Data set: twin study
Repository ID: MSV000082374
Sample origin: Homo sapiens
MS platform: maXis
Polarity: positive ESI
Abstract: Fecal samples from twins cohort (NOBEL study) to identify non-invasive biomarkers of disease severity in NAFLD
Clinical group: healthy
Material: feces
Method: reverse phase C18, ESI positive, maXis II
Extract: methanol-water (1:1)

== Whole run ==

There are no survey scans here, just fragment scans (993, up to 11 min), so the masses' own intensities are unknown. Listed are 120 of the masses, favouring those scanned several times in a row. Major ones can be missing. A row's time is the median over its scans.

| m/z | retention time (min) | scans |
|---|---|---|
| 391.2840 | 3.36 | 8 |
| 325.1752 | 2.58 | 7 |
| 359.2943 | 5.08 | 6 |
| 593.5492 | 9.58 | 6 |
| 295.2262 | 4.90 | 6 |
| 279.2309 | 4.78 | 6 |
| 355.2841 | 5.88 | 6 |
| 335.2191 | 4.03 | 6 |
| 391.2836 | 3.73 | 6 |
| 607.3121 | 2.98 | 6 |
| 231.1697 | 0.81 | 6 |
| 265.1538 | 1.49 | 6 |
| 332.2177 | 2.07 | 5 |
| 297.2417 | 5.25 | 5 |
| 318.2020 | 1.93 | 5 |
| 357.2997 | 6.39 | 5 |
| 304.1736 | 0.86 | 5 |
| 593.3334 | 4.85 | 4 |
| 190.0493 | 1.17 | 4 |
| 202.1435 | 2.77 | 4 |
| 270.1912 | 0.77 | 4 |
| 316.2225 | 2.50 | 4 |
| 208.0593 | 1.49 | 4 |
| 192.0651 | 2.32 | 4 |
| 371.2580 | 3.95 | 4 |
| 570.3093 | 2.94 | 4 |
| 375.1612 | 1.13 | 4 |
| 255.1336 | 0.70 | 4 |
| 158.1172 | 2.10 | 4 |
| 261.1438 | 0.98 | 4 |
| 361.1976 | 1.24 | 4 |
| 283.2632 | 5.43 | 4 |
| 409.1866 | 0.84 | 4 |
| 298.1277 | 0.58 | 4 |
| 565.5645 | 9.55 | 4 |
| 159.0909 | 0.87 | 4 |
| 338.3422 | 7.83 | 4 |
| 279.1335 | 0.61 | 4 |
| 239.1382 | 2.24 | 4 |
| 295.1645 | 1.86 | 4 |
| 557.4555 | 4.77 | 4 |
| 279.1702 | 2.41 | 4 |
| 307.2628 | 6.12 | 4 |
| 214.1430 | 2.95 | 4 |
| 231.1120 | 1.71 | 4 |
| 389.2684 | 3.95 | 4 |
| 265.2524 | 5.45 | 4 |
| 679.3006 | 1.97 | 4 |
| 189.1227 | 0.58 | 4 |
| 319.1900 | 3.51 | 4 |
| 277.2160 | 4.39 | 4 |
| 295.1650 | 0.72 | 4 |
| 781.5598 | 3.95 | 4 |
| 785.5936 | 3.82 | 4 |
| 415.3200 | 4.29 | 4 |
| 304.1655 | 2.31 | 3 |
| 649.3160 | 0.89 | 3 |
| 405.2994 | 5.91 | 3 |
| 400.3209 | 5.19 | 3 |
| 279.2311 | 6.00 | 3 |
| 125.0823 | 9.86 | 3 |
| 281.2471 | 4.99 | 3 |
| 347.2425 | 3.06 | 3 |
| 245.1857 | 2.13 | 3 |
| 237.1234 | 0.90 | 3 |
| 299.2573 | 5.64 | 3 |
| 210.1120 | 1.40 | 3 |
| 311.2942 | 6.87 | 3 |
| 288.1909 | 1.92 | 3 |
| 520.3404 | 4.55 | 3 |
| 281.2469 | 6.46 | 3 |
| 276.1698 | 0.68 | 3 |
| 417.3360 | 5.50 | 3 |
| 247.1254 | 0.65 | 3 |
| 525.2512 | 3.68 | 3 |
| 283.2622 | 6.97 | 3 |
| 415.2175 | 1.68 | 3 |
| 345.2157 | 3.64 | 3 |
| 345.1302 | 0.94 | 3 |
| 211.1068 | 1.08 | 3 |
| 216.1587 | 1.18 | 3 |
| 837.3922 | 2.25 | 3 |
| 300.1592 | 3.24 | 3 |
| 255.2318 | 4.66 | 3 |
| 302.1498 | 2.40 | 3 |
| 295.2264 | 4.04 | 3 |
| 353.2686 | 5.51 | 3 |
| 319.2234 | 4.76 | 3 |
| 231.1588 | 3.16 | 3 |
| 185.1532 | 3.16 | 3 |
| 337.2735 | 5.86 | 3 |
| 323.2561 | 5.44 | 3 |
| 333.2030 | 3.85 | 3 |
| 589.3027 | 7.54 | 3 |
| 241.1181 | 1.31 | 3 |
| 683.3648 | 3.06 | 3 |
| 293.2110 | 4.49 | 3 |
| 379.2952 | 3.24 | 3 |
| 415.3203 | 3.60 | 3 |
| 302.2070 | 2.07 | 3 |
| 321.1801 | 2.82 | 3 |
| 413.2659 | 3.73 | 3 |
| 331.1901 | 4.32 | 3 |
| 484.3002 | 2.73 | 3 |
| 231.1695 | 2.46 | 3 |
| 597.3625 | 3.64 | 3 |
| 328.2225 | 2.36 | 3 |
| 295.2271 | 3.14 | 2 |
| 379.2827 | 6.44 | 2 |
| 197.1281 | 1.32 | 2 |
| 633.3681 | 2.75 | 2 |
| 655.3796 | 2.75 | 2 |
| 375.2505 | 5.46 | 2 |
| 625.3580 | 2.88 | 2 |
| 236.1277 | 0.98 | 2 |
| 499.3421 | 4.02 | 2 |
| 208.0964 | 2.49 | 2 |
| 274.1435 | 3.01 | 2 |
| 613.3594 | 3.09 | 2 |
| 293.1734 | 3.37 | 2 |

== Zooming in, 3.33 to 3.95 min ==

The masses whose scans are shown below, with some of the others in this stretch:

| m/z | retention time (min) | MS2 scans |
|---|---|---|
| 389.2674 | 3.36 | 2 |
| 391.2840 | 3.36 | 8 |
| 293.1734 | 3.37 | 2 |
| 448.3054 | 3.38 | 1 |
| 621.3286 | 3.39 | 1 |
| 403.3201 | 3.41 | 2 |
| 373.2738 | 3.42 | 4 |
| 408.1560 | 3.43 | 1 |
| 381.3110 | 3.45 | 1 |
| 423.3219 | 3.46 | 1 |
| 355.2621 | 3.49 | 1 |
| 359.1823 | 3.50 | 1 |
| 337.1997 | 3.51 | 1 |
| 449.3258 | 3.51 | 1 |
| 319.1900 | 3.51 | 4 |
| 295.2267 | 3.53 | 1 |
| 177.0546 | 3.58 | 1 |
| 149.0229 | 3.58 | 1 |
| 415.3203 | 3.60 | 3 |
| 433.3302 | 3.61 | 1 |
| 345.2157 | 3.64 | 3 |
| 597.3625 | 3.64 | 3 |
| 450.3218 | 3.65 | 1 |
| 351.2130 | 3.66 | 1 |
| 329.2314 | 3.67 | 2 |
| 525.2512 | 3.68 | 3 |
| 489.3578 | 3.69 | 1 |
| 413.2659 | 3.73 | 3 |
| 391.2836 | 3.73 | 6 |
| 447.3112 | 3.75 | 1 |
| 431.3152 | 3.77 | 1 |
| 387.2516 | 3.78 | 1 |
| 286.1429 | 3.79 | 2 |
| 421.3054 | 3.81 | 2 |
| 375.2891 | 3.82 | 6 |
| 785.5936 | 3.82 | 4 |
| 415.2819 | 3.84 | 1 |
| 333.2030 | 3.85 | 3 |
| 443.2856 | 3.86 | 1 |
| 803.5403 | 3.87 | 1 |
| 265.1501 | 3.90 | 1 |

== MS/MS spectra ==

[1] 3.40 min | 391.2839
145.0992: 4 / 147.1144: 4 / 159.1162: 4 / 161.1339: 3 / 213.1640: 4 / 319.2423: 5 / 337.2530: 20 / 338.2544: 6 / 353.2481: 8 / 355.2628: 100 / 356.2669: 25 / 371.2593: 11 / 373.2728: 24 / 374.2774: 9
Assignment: [M+H-H2O]+ of C24H40O5. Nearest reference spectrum cholic acid, CC(CCC(=O)O)C1CCC2C3C(O)CC4CC(O)CCC4(C)C3CC(O)C12C; the fit is partial, so an isomer is as likely. Belongs to Lipids and lipid-like molecules > Steroids and steroid derivatives.
Annotated peaks:
  373.2728 C24H37O3+ loss of H2O
  355.2628 C24H35O2+ loss of 2 H2O
  337.2530 C24H33O+ loss of 3 H2O
  319.2423 C24H31+
  213.1640 C16H21+ loss of C8H18O4
  159.1162 C12H15+

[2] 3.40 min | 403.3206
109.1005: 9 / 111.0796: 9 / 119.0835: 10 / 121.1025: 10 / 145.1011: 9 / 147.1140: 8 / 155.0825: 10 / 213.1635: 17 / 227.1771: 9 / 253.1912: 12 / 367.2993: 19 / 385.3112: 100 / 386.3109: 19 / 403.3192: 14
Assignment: Composition C26H43O3+; not identified further.

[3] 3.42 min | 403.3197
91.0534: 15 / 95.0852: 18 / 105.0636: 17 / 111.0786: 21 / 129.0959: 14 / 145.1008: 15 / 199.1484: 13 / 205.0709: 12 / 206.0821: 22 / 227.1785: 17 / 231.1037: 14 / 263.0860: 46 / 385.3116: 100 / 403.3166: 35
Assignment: Composition C26H43O3+; not identified further.

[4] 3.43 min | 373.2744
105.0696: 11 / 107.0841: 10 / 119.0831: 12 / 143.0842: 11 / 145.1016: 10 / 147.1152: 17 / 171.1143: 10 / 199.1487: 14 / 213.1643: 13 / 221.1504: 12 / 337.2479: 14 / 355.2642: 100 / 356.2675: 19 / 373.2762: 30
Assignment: Appears at about the same time as scan 1, and together they fit one molecule, C24H40O5, as [M+H-H2O]+ there and [M+H-2H2O]+ here. The ion is then C24H37O3+.

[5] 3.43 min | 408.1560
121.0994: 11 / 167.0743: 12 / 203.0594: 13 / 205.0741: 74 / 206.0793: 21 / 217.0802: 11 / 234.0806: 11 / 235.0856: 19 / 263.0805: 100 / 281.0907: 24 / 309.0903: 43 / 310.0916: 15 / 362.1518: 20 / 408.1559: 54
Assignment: Ion C22H22N3O5+, likely [M+H]+ of C22H21N3O5; structure open. A better scan would help confirm this.
Annotated peaks:
  408.1559 C22H22N3O5+ precursor
  309.0903 C20H11N3O+•
  281.0907 C16H13N2O3+ loss of C6H9NO2
  263.0805 C16H11N2O2+ loss of C6H11NO3
  235.0856 C15H11N2O+ loss of C7H11NO4
  217.0802 C8H13N2O5+ loss of C14H9N
  205.0741 C14H9N2+
Ranked candidates for C22H21N3O5 [M+H]+:
  CC(C)C(NC(=O)c1cc2c([nH]c3ccccc32)c(-c2ccc(CO)o2)n1)C(=O)O (in silico), p=0.16
  other, p=0.84

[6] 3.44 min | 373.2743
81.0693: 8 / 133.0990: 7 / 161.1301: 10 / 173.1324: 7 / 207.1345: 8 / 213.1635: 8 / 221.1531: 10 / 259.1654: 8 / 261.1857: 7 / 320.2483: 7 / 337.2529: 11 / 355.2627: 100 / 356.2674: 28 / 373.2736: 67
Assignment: Comes out with scan 1, and the two masses fit one molecule, C24H40O5, as [M+H-H2O]+ there and [M+H-2H2O]+ here. So this ion is probably C24H37O3+.
Annotated peaks:
  373.2736 C24H37O3+ precursor
  355.2627 C24H35O2+ loss of H2O
  337.2529 C24H33O+ loss of 2 H2O
  221.1531 C14H21O2+ loss of C10H16O
  213.1635 C16H21+ loss of C8H16O3
  173.1324 C13H17+
  81.0693 C6H9+

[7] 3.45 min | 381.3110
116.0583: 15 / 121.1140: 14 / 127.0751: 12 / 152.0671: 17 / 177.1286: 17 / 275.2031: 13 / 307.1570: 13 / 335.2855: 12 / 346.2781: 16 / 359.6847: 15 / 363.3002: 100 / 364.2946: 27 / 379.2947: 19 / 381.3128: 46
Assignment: Best ion formula, uncertain: C22H41N2O3+. A better scan would help confirm this.

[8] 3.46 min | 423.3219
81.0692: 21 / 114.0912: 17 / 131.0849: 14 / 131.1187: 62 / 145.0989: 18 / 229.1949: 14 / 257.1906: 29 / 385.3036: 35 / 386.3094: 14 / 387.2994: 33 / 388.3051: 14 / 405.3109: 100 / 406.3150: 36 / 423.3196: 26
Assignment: Best ion formula, uncertain: C24H43N2O4+. A better scan would help confirm this.
Annotated peaks:
  423.3196 C24H43N2O4+ precursor
  405.3109 C24H41N2O3+ loss of H2O
  387.2994 C24H39N2O2+ loss of 2 H2O
  385.3036 C21H41N2O4+ loss of C3H2
  229.1949 C17H25+ loss of C7H18N2O4
  131.0849 C10H11+
  114.0912 C6H12NO+
  81.0692 C6H9+

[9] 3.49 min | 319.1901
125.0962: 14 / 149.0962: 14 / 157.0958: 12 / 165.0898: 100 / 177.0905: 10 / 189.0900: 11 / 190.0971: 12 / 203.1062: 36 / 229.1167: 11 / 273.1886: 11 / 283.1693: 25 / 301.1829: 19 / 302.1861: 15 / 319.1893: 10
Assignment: Composition C19H27O4+; not identified further.
Annotated peaks:
  319.1893 C19H27O4+ precursor
  302.1861 C19H26O3+•
  283.1693 C19H23O2+ loss of 2 H2O
  203.1062 C13H15O2+ loss of C6H12O2
  190.0971 C12H14O2+•
  189.0900 C12H13O2+ loss of C7H14O2
  177.0905 C11H13O2+ loss of C8H14O2
  165.0898 C10H13O2+ loss of C9H14O2
  149.0962 C10H13O+ loss of C9H14O3
  125.0962 C8H13O+ loss of C11H14O3

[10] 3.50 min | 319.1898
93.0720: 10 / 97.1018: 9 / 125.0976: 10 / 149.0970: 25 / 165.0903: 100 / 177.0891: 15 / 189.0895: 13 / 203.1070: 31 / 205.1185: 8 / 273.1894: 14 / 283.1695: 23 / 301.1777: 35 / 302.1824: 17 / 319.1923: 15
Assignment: Ion C19H27O4+, likely [M+H]+ of C19H26O4; structure open.
Annotated peaks:
  319.1923 C19H27O4+ precursor
  301.1777 C19H25O3+ loss of H2O
  283.1695 C19H23O2+ loss of 2 H2O
  203.1070 C13H15O2+ loss of C6H12O2
  189.0895 C12H13O2+ loss of C7H14O2
  177.0891 C11H13O2+ loss of C8H14O2
  165.0903 C10H13O2+ loss of C9H14O2
  97.1018 C7H13+
Ranked candidates for C19H26O4 [M+H]+:
  Cc1c(C)c2c(c(C)c1O)C=CC(C)(CCCC(C)C(=O)O)O2 (in silico), p=0.11
  other, p=0.89

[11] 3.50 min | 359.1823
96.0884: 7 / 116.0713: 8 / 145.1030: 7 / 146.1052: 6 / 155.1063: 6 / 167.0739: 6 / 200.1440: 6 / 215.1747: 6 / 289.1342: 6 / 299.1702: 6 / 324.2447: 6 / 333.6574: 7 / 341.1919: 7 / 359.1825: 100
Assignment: Best ion formula, uncertain: C21H27O5+. A better scan would help confirm this.

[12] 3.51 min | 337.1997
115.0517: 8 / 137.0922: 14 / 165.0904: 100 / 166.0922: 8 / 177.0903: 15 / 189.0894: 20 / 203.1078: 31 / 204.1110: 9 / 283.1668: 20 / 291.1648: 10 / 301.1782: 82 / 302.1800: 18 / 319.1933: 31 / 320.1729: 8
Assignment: Composition C19H29O5+; not identified further. Another ion of the same compound would help confirm this.
Annotated peaks:
  301.1782 C19H25O3+ loss of 2 H2O
  283.1668 C19H23O2+ loss of 3 H2O
  189.0894 C12H13O2+ loss of C7H16O3
  177.0903 C11H13O2+ loss of C8H16O3
  165.0904 C10H13O2+ loss of C9H16O3

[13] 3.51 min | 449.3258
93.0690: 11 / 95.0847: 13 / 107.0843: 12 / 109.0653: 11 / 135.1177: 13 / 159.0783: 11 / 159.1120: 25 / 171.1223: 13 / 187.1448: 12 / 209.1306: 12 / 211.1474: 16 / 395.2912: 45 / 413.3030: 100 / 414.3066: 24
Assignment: Composition C27H45O5+; not identified further. Class: Steroids and steroid derivatives.
Annotated peaks:
  413.3030 C27H41O3+ loss of 2 H2O
  395.2912 C27H39O2+ loss of 3 H2O
  211.1474 C16H19+
  209.1306 C16H17+
  109.0653 C7H9O+
  107.0843 C8H11+
  95.0847 C7H11+
  93.0690 C7H9+
Ranked candidates:
  7beta,12alpha-Dihydroxy-3-oxo-5beta-cholestan-26-oic acid, CC(CCCC(C)C1CCC2C3C(O)CC4CC(=O)CCC4(C)C3CC(O)C12C)C(=O)O as [M+H]+, p=0.06
  CC(C)CC(O)CC(C)C1CCC2C(=CC3OOCC4=C3CC(O)CC4O)CCCC21C as [M+H]+, p=0.04
  CC(CCCC(C)C1CCC2C3C(O)CC4CC(O)C(O)CC4(C)C3CC(O)C12C)C(=O)O as [M+H-H2O]+, p=0.04
  CC(C)CC1(O)CC(C)C2C1C(=O)C1C3C(O)C(O)C4CC(O)CCC4(C)C3CCC12C as [M+H]+, p=0.03
  other, p=0.83

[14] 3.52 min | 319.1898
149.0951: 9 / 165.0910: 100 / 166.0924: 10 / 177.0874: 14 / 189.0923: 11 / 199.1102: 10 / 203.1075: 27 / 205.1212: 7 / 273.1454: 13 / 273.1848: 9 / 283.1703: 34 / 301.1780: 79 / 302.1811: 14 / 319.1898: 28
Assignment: Ion C19H27O4+, likely [M+H]+ of C19H26O4; structure open. A better scan would help confirm this.
Annotated peaks:
  319.1898 C19H27O4+ precursor
  301.1780 C19H25O3+ loss of H2O
  273.1848 C18H25O2+ loss of CH2O2
  205.1212 C13H17O2+ loss of C6H10O2
  199.1102 C14H15O+ loss of C5H12O3
  165.0910 C10H13O2+ loss of C9H14O2
  149.0951 C10H13O+ loss of C9H14O3
Ranked candidates for C19H26O4 [M+H]+:
  Cc1c(C)c2c(c(C)c1O)C=CC(C)(CCCC(C)C(=O)O)O2 (in silico), p=0.10
  other, p=0.90

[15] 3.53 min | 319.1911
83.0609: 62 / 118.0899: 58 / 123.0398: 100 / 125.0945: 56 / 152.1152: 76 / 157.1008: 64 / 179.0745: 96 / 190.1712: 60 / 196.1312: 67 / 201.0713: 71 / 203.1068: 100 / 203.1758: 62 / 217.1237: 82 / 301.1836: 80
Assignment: Composition C19H27O4+; not identified further. A better scan would help confirm this. Some main peaks are unassigned, so the spectrum may be mixed.

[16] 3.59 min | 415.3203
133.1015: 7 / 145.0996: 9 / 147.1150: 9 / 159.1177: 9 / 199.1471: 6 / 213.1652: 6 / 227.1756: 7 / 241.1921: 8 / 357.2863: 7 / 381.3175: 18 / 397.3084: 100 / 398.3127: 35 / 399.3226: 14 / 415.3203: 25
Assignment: Composition C27H43O3+; not identified further. A better scan would help confirm this.
Annotated peaks:
  415.3203 C27H43O3+ precursor
  397.3084 C27H41O2+ loss of H2O
  199.1471 C15H19+
  145.0996 C11H13+
  133.1015 C10H13+

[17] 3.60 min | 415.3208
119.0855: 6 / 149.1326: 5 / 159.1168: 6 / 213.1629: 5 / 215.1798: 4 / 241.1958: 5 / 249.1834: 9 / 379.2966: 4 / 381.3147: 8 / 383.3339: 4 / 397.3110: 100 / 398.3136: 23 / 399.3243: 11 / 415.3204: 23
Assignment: Composition C27H43O3+; not identified further. Class: Steroids and steroid derivatives.
Annotated peaks:
  415.3204 C27H43O3+ precursor
  397.3110 C27H41O2+ loss of H2O
  379.2966 C27H39O+ loss of 2 H2O
  249.1834 C16H25O2+ loss of C11H18O
  215.1798 C16H23+
  213.1629 C16H21+
  159.1168 C12H15+
  149.1326 C11H17+
  119.0855 C9H11+

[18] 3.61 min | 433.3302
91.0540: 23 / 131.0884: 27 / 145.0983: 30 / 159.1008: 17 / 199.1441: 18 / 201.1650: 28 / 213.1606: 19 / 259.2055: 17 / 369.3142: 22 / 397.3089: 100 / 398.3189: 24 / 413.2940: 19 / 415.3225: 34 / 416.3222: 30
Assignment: Composition C27H45O4+; not identified further.

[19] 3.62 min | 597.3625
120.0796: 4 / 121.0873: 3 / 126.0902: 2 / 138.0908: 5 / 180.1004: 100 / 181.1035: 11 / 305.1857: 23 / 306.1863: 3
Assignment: [M+H]+ of C33H48N4O6, probably Stercobilinogen, CCC1C(=O)NC(Cc2[nH]c(Cc3[nH]c(CC4NC(=O)C(C)C4CC)c(C)c3CCC(=O)O)c(CCC(=O)O)c2C)C1C. Class: Tetrapyrroles and derivatives.
Annotated peaks:
  305.1857 C17H25N2O3+
  180.1004 C10H14NO2+
  138.0908 C8H12NO+
Ranked candidates for C33H48N4O6 [M+H]+:
  Stercobilinogen, CCC1C(=O)NC(Cc2[nH]c(Cc3[nH]c(CC4NC(=O)C(C)C4CC)c(C)c3CCC(=O)O)c(CCC(=O)O)c2C)C1C, p=0.72
  other, p=0.28

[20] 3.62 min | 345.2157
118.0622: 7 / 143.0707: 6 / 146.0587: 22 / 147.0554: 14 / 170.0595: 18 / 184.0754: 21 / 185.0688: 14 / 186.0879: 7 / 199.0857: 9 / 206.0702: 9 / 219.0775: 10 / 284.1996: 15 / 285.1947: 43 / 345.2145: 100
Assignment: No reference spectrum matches. Ranked ion formulas (unconfirmed): C20H29N2O3+ 0.46. Precursor loses C2H4O2 to 285.1947. Fragments with one fitting formula: 143.0707 C7H11O3+.

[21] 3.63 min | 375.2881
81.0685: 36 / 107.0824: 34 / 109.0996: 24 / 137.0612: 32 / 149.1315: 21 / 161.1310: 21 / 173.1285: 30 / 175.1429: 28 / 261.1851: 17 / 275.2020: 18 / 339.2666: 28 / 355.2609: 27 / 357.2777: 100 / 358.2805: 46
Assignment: Composition C24H39O3+; not identified further.

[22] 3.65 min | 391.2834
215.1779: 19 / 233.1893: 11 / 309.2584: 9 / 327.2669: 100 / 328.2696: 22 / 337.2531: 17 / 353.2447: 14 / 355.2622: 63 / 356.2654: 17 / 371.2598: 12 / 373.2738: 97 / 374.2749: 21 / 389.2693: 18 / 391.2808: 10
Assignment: [M+H]+ of C24H38O4; best candidate, uncertain: 12-Ketolithocholic acid, CC(CCC(=O)O)C1CCC2C3CCC4CC(O)CCC4(C)C3CC(=O)C12C. Class: Steroids and steroid derivatives.
Annotated peaks:
  391.2808 C24H39O4+ precursor
  373.2738 C24H37O3+ loss of H2O
  355.2622 C24H35O2+ loss of 2 H2O
  337.2531 C24H33O+ loss of 3 H2O
  327.2669 C23H35O+ loss of CH2O2 + H2O
  309.2584 C23H33+
  233.1893 C16H25O+ loss of C8H14O3
  215.1779 C16H23+ loss of C8H16O4
Ranked candidates for C24H38O4 [M+H]+:
  12-Ketolithocholic acid, CC(CCC(=O)O)C1CCC2C3CCC4CC(O)CCC4(C)C3CC(=O)C12C, p=0.54
  CC(CCC(=O)O)C1CCC2C3CCC4CCCCC4(C)C3C(=O)C(O)C12C, p=0.07
  3beta-Hydroxy-11-oxo-5beta-cholan-24-oic Acid, CC(CCC(=O)O)C1CCC2C3CCC4CC(O)CCC4(C)C3C(=O)CC12C, p=0.04
  3a,7k-chenodeoxy-cholic-acid, CC(CCC(=O)O)C1CCC2C3C(=O)CC4CC(O)CCC4(C)C3CCC12C, p=0.04
  7beta-Hydroxy-12-oxo-5beta-cholan-24-oic Acid, CC(CCC(=O)O)C1CCC2C3C(O)CC4CCCCC4(C)C3CC(=O)C12C, p=0.04
  other, p=0.27

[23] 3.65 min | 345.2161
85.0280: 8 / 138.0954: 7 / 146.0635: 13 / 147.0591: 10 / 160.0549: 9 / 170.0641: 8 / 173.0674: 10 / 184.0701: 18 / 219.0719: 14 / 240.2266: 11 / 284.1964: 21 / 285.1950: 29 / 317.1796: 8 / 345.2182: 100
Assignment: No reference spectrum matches. No confident formula. Precursor loses C2H4O2 to 285.1950. Fragments with one fitting formula: 85.0280 C4H5O2+.

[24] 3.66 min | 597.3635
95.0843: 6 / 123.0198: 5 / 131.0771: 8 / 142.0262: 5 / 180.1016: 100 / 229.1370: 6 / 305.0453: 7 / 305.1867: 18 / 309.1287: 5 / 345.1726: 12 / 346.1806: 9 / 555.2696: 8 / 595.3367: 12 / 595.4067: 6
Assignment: [M+H]+ of C33H48N4O6, probably Stercobilinogen, CCC1C(=O)NC(Cc2[nH]c(Cc3[nH]c(CC4NC(=O)C(C)C4CC)c(C)c3CCC(=O)O)c(CCC(=O)O)c2C)C1C.
Annotated peaks:
  346.1806 C23H24NO2+
  345.1726 C23H23NO2+•
  180.1016 C10H14NO2+
  95.0843 C7H11+
Ranked candidates for C33H48N4O6 [M+H]+:
  Stercobilinogen, CCC1C(=O)NC(Cc2[nH]c(Cc3[nH]c(CC4NC(=O)C(C)C4CC)c(C)c3CCC(=O)O)c(CCC(=O)O)c2C)C1C, p=0.72
  other, p=0.28

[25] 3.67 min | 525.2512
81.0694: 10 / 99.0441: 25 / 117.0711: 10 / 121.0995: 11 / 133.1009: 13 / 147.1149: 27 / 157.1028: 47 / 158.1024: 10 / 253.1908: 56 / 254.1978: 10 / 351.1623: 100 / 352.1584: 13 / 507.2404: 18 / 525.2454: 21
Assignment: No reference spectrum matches. No confident formula. Precursor loses H2O to 507.2404. Fragments with one fitting formula: 133.1009 C10H13+, 99.0441 C5H7O2+, 81.0694 C6H9+.

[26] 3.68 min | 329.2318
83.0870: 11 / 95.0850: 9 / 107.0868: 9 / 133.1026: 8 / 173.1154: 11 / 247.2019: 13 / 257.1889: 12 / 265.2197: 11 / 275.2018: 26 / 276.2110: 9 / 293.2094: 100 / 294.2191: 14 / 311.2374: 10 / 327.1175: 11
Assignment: Composition C18H33O5+; not identified further. Class: Fatty Acyls.
Annotated peaks:
  294.2191 C18H30O3+•
  293.2094 C18H29O3+ loss of 2 H2O
  257.1889 C18H25O+
  173.1154 C9H17O3+ loss of C9H16O2
  95.0850 C7H11+

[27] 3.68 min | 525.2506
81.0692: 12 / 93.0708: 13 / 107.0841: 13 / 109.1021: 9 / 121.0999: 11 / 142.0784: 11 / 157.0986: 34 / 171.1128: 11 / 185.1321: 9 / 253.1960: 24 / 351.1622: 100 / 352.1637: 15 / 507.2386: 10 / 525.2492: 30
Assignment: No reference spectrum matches. No confident formula. Precursor loses H2O to 507.2386. Fragments with one fitting formula: 121.0999 C9H13+, 81.0692 C6H9+.

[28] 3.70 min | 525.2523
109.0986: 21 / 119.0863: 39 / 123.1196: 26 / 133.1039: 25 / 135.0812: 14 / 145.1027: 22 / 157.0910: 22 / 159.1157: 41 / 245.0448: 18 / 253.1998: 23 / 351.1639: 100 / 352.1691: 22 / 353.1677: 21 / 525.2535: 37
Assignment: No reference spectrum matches. No confident formula. Fragments with one fitting formula: 159.1157 C12H15+.

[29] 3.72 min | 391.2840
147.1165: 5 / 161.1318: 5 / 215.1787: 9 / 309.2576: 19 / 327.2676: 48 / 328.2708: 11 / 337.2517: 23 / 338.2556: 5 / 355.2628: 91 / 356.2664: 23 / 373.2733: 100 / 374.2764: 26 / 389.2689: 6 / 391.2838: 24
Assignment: C24H38O4, [M+H]+: 12-Ketolithocholic acid or an isomer (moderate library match). CC(CCC(=O)O)C1CCC2C3CCC4CC(O)CCC4(C)C3CC(=O)C12C Could also be 3a,7k-chenodeoxy-cholic-acid (CC(CCC(=O)O)C1CCC2C3C(=O)CC4CC(O)CCC4(C)C3CCC12C). Class: Lipids and lipid-like molecules / Steroids and steroid derivatives.
Annotated peaks:
  391.2838 C24H39O4+ precursor
  373.2733 C24H37O3+ loss of H2O
  355.2628 C24H35O2+ loss of 2 H2O
  337.2517 C24H33O+ loss of 3 H2O
  327.2676 C23H35O+ loss of CH2O2 + H2O
  309.2576 C23H33+
  215.1787 C16H23+ loss of C8H16O4
  161.1318 C12H17+

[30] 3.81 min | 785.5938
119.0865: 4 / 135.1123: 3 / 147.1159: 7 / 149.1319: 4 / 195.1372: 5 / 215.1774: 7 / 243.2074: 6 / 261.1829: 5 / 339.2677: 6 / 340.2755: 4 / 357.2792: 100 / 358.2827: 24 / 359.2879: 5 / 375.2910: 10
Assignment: Composition C48H81O8+; not identified further. Class: Steroids and steroid derivatives.
Annotated peaks:
  357.2792 C24H37O2+
  339.2677 C24H35O+
  261.1829 C17H25O2+
  215.1774 C16H23+
  195.1372 C12H19O2+
  147.1159 C11H15+

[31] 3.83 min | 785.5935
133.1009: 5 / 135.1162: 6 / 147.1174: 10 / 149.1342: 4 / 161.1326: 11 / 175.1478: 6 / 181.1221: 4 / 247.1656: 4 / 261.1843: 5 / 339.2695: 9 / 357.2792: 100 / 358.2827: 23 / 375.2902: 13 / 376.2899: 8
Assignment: Composition C48H81O8+; not identified further. Class: Steroids and steroid derivatives.
Annotated peaks:
  375.2902 C24H39O3+
  357.2792 C24H37O2+
  261.1843 C17H25O2+
  175.1478 C13H19+
  161.1326 C12H17+
  135.1162 C10H15+
  133.1009 C10H13+

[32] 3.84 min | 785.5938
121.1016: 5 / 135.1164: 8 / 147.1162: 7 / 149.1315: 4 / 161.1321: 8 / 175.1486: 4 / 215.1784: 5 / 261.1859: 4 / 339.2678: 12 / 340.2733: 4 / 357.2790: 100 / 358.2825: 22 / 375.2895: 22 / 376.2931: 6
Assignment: Composition C48H81O8+; not identified further. Class: Steroids and steroid derivatives.
Annotated peaks:
  375.2895 C24H39O3+
  357.2790 C24H37O2+
  339.2678 C24H35O+
  215.1784 C16H23+
  175.1486 C13H19+
  161.1321 C12H17+
  149.1315 C11H17+
  147.1162 C11H15+
  135.1164 C10H15+
  121.1016 C9H13+

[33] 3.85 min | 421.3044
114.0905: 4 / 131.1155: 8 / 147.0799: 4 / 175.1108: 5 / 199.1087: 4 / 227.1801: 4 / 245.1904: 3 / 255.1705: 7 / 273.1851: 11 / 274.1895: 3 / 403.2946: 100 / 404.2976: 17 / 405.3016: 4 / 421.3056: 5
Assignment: Composition C24H41N2O4+; not identified further.
Annotated peaks:
  421.3056 C24H41N2O4+ precursor
  403.2946 C24H39N2O3+ loss of H2O
  273.1851 C18H25O2+ loss of C6H16N2O2
  255.1705 C13H23N2O3+ loss of C11H18O
  175.1108 C12H15O+
  114.0905 C6H12NO+

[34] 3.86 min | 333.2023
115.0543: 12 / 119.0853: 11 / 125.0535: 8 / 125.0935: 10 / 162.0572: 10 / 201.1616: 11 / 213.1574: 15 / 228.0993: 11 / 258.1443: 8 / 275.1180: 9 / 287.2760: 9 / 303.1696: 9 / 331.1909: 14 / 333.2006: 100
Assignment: Best ion formula, uncertain: C18H30NaO4+. This spectrum alone may not be enough to confirm it.

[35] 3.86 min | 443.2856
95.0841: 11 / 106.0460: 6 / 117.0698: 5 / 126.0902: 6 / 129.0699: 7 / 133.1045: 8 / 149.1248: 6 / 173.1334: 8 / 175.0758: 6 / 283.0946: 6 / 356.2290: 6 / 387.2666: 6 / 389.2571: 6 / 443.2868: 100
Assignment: Composition C24H40N2NaO4+; not identified further. Another ion of the same compound would help confirm this.

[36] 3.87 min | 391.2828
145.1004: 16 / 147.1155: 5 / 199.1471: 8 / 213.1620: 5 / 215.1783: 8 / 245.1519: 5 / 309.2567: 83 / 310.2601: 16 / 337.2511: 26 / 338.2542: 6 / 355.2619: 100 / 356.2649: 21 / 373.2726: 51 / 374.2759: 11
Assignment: Putatively 12-Ketolithocholic acid (C24H38O4, [M+H]+): CC(CCC(=O)O)C1CCC2C3CCC4CC(O)CCC4(C)C3CC(=O)C12C. (Lipids and lipid-like molecules > Steroids and steroid derivatives).
Annotated peaks:
  373.2726 C24H37O3+ loss of H2O
  355.2619 C24H35O2+ loss of 2 H2O
  337.2511 C24H33O+ loss of 3 H2O
  309.2567 C23H33+
  245.1519 C16H21O2+ loss of C8H18O2
  215.1783 C16H23+ loss of C8H16O4
  213.1620 C16H21+ loss of C8H18O4
  199.1471 C15H19+ loss of C9H20O4
  147.1155 C11H15+
  145.1004 C11H13+

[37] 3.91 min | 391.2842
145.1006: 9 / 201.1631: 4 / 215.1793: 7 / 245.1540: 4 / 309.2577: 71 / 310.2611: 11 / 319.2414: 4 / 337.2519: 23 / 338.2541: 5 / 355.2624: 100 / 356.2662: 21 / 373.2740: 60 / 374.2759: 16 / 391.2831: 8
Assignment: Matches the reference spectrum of 12-Ketolithocholic acid. Formula C24H38O4, ion [M+H]+, structure CC(CCC(=O)O)C1CCC2C3CCC4CC(O)CCC4(C)C3CC(=O)C12C. Compound class: Lipids and lipid-like molecules / Steroids and steroid derivatives.
Annotated peaks:
  391.2831 C24H39O4+ precursor
  373.2740 C24H37O3+ loss of H2O
  355.2624 C24H35O2+ loss of 2 H2O
  337.2519 C24H33O+ loss of 3 H2O
  319.2414 C24H31+
  309.2577 C23H33+
  245.1540 C16H21O2+ loss of C8H18O2
  215.1793 C16H23+ loss of C8H16O4
  201.1631 C15H21+ loss of C9H18O4
  145.1006 C11H13+

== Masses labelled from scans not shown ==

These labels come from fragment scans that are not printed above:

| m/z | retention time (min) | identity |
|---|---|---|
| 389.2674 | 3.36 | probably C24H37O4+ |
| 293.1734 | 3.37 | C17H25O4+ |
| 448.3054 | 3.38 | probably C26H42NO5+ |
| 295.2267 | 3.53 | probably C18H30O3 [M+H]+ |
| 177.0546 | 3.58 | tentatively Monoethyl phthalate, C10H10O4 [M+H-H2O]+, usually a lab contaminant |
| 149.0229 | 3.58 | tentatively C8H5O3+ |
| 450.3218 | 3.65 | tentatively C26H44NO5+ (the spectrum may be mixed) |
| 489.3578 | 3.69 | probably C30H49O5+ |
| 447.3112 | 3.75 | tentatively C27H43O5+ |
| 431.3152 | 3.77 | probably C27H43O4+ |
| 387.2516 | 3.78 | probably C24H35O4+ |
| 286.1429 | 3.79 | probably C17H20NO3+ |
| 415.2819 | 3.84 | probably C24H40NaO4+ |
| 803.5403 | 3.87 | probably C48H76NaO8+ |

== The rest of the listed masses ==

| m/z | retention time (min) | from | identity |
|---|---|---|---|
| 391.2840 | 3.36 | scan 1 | tentatively cholic acid or an isomer, C24H40O5 [M+H-H2O]+ |
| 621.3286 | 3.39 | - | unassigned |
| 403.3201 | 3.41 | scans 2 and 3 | probably C26H43O3+ |
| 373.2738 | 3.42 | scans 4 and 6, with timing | probably [M+H-2H2O]+ of the molecule that gives 391.2840 (tentatively cholic acid or an isomer) |
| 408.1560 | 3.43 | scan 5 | probably C22H21N3O5 [M+H]+ |
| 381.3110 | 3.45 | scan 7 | tentatively C22H41N2O3+ |
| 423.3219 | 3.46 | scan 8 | tentatively C24H43N2O4+ |
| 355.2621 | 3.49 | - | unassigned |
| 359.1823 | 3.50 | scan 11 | tentatively C21H27O5+ |
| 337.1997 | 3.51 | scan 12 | probably C19H29O5+ |
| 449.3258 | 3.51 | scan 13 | C27H45O5+ |
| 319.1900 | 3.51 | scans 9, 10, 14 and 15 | probably C19H26O4 [M+H]+ |
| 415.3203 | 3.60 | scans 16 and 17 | probably C27H43O3+ |
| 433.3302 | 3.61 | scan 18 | probably C27H45O4+ |
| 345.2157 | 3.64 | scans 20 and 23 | unassigned |
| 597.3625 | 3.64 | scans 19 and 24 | likely Stercobilinogen, C33H48N4O6 [M+H]+ |
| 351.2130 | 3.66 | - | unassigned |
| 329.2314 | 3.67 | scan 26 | C18H33O5+ |
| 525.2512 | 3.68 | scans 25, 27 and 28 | unassigned |
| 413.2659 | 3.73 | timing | probably [M+Na]+ of the molecule that gives 391.2836 (putatively 12-Ketolithocholic acid) |
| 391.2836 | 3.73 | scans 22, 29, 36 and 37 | putatively 12-Ketolithocholic acid, C24H38O4 [M+H]+ |
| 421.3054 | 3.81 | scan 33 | C24H41N2O4+ |
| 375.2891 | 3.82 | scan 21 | probably C24H39O3+ |
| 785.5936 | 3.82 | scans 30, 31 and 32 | C48H81O8+ |
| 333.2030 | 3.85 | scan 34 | tentatively C18H30NaO4+ |
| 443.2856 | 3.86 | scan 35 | probably C24H40N2NaO4+ |
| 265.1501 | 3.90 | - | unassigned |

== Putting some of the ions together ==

- At 3.36 min, 2 masses probably come from one molecule, tentatively cholic acid or an isomer (C24H40O5): 391.2840 [M+H-H2O]+ and 373.2738 [M+H-2H2O]+.
- At 3.73 min, 2 masses probably come from one molecule, putatively 12-Ketolithocholic acid (C24H38O4): 391.2836 [M+H]+ and 413.2659 [M+Na]+.